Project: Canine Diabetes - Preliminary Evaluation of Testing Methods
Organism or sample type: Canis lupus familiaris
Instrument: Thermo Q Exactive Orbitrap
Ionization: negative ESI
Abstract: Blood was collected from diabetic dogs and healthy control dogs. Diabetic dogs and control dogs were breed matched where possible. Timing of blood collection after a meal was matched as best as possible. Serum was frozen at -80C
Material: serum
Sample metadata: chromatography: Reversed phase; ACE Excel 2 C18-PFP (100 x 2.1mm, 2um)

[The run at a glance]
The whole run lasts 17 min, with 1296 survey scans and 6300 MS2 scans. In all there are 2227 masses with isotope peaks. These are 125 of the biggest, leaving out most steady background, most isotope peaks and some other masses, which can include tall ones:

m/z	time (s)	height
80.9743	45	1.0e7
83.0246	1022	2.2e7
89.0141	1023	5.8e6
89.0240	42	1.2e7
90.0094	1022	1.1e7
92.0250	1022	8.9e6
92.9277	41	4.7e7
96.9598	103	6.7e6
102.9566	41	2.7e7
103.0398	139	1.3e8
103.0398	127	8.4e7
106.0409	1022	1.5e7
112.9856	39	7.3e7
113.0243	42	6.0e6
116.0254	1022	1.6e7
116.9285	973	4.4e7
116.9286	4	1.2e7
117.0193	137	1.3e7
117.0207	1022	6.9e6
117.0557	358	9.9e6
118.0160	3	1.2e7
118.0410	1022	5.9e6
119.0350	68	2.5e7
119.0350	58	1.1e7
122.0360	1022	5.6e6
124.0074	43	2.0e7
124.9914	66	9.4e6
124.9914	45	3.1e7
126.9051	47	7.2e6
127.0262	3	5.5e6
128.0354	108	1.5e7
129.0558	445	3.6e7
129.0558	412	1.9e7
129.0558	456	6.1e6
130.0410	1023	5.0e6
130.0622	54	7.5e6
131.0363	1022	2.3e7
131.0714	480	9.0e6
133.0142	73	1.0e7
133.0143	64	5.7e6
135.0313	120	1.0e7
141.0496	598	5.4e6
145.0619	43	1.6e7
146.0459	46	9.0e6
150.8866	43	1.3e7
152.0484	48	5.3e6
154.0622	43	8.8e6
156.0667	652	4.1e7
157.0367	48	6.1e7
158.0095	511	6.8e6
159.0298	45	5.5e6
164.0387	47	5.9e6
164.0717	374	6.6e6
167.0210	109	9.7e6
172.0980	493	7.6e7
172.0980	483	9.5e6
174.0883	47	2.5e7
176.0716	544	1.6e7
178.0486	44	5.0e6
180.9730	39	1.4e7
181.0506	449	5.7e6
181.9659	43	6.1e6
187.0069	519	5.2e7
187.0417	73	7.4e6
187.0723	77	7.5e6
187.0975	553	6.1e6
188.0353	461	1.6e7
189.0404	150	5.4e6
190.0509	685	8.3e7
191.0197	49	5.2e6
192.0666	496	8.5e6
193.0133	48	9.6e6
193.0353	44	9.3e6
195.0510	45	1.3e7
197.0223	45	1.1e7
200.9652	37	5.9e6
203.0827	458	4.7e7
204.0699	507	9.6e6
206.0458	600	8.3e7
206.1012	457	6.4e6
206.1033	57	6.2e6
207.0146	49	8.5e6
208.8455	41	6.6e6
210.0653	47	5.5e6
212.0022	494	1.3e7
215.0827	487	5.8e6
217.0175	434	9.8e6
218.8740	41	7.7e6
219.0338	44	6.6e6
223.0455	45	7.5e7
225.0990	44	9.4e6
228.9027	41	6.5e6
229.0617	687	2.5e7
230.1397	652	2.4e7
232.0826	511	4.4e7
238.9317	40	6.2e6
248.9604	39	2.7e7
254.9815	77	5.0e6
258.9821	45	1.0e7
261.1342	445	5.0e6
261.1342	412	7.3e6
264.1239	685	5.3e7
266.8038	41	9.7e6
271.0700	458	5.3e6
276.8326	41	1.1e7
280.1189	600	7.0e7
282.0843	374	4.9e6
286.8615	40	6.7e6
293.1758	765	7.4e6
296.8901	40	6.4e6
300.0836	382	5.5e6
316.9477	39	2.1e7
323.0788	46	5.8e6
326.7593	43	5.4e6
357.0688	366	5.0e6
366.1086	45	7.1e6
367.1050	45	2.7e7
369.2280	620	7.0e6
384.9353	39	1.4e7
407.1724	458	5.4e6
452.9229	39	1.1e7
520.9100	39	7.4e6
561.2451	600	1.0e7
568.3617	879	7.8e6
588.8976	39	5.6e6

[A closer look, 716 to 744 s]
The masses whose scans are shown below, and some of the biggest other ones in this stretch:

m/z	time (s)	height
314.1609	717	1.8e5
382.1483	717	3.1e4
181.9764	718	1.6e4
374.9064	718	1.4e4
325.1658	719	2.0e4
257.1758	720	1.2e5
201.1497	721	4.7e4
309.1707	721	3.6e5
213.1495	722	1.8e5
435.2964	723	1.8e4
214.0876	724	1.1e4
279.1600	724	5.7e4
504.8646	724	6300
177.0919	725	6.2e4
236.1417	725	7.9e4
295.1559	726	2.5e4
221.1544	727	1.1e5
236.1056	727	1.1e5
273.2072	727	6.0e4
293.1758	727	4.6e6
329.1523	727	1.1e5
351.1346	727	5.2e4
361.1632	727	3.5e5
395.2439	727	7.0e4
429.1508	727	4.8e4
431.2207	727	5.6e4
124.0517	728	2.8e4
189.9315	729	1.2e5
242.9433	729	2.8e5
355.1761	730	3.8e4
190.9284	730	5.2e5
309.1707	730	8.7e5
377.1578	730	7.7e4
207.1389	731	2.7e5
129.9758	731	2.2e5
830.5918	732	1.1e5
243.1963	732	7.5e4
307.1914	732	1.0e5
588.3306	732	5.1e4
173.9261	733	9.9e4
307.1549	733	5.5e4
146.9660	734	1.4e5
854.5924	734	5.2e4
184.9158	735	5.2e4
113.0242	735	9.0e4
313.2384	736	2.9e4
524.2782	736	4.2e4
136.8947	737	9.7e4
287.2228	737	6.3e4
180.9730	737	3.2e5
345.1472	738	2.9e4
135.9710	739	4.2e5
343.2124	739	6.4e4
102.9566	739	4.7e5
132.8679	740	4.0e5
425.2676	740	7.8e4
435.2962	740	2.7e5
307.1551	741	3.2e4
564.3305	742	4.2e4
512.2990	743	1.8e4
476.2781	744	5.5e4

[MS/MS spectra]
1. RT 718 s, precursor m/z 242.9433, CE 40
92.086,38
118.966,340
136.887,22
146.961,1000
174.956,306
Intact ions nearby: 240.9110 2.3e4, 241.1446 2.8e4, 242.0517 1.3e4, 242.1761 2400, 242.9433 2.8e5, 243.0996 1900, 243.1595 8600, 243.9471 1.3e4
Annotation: Reads as inorganic or metal-containing ion. Estimated probability 0.80.

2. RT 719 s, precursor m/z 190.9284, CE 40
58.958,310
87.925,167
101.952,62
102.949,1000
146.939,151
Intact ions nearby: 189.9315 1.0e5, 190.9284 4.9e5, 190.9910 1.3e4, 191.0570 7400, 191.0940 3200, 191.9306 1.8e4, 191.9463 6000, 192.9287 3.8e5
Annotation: Reads as inorganic or metal-containing ion. Estimated probability 0.80.

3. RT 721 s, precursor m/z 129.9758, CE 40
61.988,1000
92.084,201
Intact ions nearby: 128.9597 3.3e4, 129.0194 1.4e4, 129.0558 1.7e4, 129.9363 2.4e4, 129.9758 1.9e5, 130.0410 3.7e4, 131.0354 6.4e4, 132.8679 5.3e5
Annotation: Reads as inorganic or metal-containing ion. This scan alone may not settle the call. Estimated probability 0.78.

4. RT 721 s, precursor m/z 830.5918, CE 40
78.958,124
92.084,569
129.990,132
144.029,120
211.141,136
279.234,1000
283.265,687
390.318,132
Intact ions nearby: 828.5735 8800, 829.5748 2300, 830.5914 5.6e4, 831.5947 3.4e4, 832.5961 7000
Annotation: C45H85NO10P-; most likely C44H84NO8P as [M+HCOO]-. No structure assigned. Estimated probability 0.91. Likely class: Glycerophospholipids.
Peak assignments:
- 78.958 = O3P-
- 129.990 = C4H2O5-•
- 283.265 = C18H35O2-
- 390.318 = C28H40N-

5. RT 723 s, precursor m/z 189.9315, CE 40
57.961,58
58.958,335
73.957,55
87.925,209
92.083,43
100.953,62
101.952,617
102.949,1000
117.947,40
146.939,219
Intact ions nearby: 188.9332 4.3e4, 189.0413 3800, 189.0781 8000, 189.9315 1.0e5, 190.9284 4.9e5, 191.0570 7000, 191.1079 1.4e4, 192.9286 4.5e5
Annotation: Reads as inorganic or metal-containing ion. Estimated probability 0.80.

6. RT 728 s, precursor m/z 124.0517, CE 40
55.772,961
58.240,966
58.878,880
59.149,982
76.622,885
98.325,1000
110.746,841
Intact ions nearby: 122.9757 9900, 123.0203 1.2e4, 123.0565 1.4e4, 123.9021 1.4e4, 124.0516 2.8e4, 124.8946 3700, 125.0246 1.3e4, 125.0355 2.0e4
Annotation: Composition C5H6N3O-; not identified further. This scan alone may not settle the call. Much of the strong signal is not assigned to this ion.

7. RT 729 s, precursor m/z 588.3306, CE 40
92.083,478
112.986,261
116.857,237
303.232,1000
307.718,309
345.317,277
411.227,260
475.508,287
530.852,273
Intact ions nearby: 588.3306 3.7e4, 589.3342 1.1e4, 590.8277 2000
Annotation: Ion formula probably C29H51NO9P-. Much of the strong signal is not assigned to this ion.

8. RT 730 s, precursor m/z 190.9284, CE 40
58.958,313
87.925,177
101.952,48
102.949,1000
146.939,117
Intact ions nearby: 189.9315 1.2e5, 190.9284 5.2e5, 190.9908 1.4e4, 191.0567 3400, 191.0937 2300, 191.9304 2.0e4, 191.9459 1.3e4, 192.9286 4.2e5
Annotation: Reads as inorganic or metal-containing ion. Estimated probability 0.80.

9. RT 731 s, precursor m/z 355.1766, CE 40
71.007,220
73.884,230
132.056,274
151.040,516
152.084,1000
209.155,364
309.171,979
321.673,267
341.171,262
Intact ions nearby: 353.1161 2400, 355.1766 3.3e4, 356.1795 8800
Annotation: Ion formula probably C18H27O7-. Estimated probability 0.53.
Peak assignments:
- 151.040 = C8H7O3-
- 152.084 = C9H12O2-•
- 209.155 = C13H21O2-
- 309.171 = C17H25O5- (loss of CH2O2)

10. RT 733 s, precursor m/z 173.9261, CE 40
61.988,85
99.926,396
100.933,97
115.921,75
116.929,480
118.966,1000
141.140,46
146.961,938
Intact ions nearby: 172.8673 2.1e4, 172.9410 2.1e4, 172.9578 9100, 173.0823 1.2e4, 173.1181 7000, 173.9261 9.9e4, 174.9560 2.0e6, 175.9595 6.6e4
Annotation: Reads as inorganic or metal-containing ion. Estimated probability 0.80.

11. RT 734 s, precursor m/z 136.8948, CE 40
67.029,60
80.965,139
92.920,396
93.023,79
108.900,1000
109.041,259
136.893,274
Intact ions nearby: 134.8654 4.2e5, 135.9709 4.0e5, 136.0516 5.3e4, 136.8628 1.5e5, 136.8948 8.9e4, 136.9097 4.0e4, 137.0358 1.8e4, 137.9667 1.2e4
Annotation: Reads as inorganic or metal-containing ion. Estimated probability 0.80. The spectrum may be mixed.

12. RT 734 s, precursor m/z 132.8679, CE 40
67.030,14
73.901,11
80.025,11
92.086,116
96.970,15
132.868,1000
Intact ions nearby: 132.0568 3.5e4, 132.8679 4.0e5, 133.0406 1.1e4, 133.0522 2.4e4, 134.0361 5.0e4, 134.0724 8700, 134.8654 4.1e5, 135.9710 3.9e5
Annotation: No formula scored well. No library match.

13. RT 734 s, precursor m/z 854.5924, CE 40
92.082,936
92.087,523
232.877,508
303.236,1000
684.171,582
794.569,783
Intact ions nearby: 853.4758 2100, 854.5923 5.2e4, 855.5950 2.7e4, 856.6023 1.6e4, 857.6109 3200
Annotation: Ion formula probably C47H85NO10P-. Much of the strong signal is not assigned to this ion.

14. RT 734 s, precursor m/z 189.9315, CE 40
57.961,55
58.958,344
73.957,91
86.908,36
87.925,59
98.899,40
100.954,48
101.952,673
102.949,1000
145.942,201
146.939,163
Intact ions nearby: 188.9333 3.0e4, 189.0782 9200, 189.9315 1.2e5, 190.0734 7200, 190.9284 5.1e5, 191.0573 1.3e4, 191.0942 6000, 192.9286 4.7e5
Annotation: Reads as inorganic or metal-containing ion. Estimated probability 0.80.

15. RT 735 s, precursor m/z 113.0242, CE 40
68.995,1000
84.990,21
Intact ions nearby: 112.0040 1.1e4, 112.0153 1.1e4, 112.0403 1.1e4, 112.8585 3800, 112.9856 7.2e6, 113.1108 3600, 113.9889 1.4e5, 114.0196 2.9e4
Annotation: C5H5O3-; most likely C5H6O3 as [M-H]-. No structure assigned. Much of the strong signal is not assigned to this ion. The spectrum may be mixed.

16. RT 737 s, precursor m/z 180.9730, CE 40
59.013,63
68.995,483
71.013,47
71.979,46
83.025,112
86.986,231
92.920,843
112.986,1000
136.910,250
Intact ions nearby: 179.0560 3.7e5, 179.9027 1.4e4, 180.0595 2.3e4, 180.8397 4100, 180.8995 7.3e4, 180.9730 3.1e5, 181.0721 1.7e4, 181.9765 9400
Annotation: Likely Trifluoroacetic acid, O=C(O)C(F)(F)F (C2HF3O2, [M-H+HCOONa]-). Estimated probability 0.76. Likely class: Carboxylic acids and derivatives. This ion alone may not settle the call.
Peak assignments:
- 68.995 = CF3-
- 86.986 = CHFNaO2- (loss of C2F2O2)
- 112.986 = C2F3O2- (loss of CHNaO2)

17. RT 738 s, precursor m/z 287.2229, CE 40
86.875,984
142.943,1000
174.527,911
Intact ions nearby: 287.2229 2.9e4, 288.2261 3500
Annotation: Ion formula probably C16H31O4-. This scan alone may not settle the call. Much of the strong signal is not assigned to this ion.

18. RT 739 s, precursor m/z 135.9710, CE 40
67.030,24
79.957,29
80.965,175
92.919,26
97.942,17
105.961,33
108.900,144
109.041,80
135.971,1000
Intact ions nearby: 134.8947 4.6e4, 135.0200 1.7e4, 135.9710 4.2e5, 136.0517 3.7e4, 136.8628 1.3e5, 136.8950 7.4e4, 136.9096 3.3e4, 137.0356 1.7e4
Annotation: C2H2NO4S-; most likely C2H3NO4S as [M-H]-. No structure assigned.

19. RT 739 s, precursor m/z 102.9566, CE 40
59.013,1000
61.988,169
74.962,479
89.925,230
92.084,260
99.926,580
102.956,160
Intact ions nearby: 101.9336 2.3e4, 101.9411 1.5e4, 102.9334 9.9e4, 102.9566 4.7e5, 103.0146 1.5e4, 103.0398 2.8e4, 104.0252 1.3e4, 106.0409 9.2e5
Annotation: Reads as inorganic or metal-containing ion. Estimated probability 0.80.

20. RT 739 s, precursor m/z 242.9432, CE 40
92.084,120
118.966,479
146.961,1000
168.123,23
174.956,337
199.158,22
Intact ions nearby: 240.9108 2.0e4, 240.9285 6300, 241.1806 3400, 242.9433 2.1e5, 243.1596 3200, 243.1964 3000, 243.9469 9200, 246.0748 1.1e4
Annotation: Reads as inorganic or metal-containing ion. Estimated probability 0.80.

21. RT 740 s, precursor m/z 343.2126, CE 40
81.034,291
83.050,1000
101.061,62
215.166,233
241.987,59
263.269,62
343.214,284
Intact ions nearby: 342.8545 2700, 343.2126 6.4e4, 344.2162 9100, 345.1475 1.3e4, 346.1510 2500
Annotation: C18H31O6-; most likely C18H32O6 as [M-H]-. No structure assigned. Estimated probability 1.00.
Peak assignments:
- 81.034 = C5H5O-
- 83.050 = C5H7O-
- 101.061 = C5H9O2-
- 215.166 = C12H23O3-
- 343.214 = C18H31O6- (precursor)
Candidates for C18H32O6 [M-H]-, with the chance of each:
- O=C(O)CCCCCCCCCCCOC(=O)CCCCC(=O)O (in silico) 16%
- none of these 84%

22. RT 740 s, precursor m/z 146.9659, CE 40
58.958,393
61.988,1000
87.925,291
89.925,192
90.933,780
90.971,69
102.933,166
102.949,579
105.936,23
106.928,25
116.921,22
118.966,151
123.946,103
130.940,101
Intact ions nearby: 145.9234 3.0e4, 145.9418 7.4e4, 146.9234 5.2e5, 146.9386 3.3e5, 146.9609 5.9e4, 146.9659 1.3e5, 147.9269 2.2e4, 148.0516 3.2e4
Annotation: Reads as inorganic or metal-containing ion. Estimated probability 0.80. The spectrum may be mixed.

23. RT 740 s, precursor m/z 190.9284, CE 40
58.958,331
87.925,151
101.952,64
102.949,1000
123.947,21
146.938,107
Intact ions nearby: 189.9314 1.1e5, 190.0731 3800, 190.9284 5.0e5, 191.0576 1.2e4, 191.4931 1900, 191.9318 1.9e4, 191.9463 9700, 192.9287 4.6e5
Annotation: Reads as inorganic or metal-containing ion. Estimated probability 0.80.

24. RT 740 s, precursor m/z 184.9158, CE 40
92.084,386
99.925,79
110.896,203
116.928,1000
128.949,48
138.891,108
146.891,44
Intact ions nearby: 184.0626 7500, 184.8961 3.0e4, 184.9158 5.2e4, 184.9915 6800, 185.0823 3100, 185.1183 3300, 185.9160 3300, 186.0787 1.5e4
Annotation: Reads as inorganic or metal-containing ion. Estimated probability 0.80.

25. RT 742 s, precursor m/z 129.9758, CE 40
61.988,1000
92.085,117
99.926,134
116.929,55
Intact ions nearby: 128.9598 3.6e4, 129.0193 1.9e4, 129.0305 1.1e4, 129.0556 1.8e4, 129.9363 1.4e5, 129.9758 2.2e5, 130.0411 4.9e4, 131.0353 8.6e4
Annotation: Reads as inorganic or metal-containing ion. Estimated probability 0.80.

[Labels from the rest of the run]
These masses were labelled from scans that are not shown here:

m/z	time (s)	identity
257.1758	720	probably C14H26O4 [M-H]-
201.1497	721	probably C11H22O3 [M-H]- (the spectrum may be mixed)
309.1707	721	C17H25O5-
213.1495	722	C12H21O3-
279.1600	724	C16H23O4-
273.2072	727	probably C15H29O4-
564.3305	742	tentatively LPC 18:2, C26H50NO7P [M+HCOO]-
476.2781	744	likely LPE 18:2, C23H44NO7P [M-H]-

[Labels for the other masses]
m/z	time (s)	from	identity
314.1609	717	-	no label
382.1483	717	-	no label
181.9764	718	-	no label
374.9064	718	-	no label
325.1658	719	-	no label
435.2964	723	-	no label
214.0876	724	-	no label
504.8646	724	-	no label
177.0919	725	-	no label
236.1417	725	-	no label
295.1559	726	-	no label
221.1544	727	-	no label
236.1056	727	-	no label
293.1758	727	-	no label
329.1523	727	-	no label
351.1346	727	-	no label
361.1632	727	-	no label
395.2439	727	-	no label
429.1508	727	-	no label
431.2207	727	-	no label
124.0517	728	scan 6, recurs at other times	probably C5H6N3O- (the spectrum may be mixed) (perhaps background, or a peak's tail)
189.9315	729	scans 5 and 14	probably an inorganic or metal-containing ion
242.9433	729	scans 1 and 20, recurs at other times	probably an inorganic or metal-containing ion (perhaps background, or a peak's tail)
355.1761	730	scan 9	tentatively C18H27O7-, which with 309.1707 and 377.1578 fits [M+HCOO]- of C17H26O5
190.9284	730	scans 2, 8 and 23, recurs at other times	probably an inorganic or metal-containing ion (perhaps background, or a peak's tail)
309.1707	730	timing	probably [M-H]- of the molecule that gives 355.1761 (tentatively C17H26O5)
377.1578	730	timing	probably [M-H+HCOONa]- of the molecule that gives 355.1761 (tentatively C17H26O5)
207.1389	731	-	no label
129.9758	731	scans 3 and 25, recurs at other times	probably an inorganic or metal-containing ion (perhaps background, or a peak's tail)
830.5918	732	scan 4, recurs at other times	probably C44H84NO8P [M+HCOO]- (perhaps background, or a peak's tail)
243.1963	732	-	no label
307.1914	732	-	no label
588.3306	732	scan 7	tentatively C29H51NO9P- (the spectrum may be mixed)
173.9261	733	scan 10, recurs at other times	probably an inorganic or metal-containing ion (perhaps background, or a peak's tail)
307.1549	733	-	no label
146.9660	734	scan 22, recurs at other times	probably an inorganic or metal-containing ion (perhaps background, or a peak's tail)
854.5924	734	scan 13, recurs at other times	tentatively C47H85NO10P- (the spectrum may be mixed) (perhaps background, or a peak's tail)
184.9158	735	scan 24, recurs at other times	probably an inorganic or metal-containing ion (perhaps background, or a peak's tail)
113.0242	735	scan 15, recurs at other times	probably C5H6O3 [M-H]- (the spectrum may be mixed) (perhaps background, or a peak's tail)
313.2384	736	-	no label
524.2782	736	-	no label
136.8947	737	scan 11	probably an inorganic or metal-containing ion
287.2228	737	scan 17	tentatively C16H31O4- (the spectrum may be mixed)
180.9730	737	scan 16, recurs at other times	likely Trifluoroacetic acid, C2HF3O2 [M-H+HCOONa]-, usually a lab contaminant (perhaps background, or a peak's tail)
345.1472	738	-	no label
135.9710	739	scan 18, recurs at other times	probably C2H3NO4S [M-H]- (perhaps background, or a peak's tail)
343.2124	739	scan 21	probably C18H32O6 [M-H]-
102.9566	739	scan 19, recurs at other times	probably an inorganic or metal-containing ion (perhaps background, or a peak's tail)
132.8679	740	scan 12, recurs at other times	no label (perhaps background, or a peak's tail)
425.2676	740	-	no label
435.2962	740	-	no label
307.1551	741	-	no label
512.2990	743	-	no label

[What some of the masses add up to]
- At 730 s, 3 masses probably come from one molecule, C17H26O5: 355.1761 [M+HCOO]-, 309.1707 [M-H]- and 377.1578 [M-H+HCOONa]-.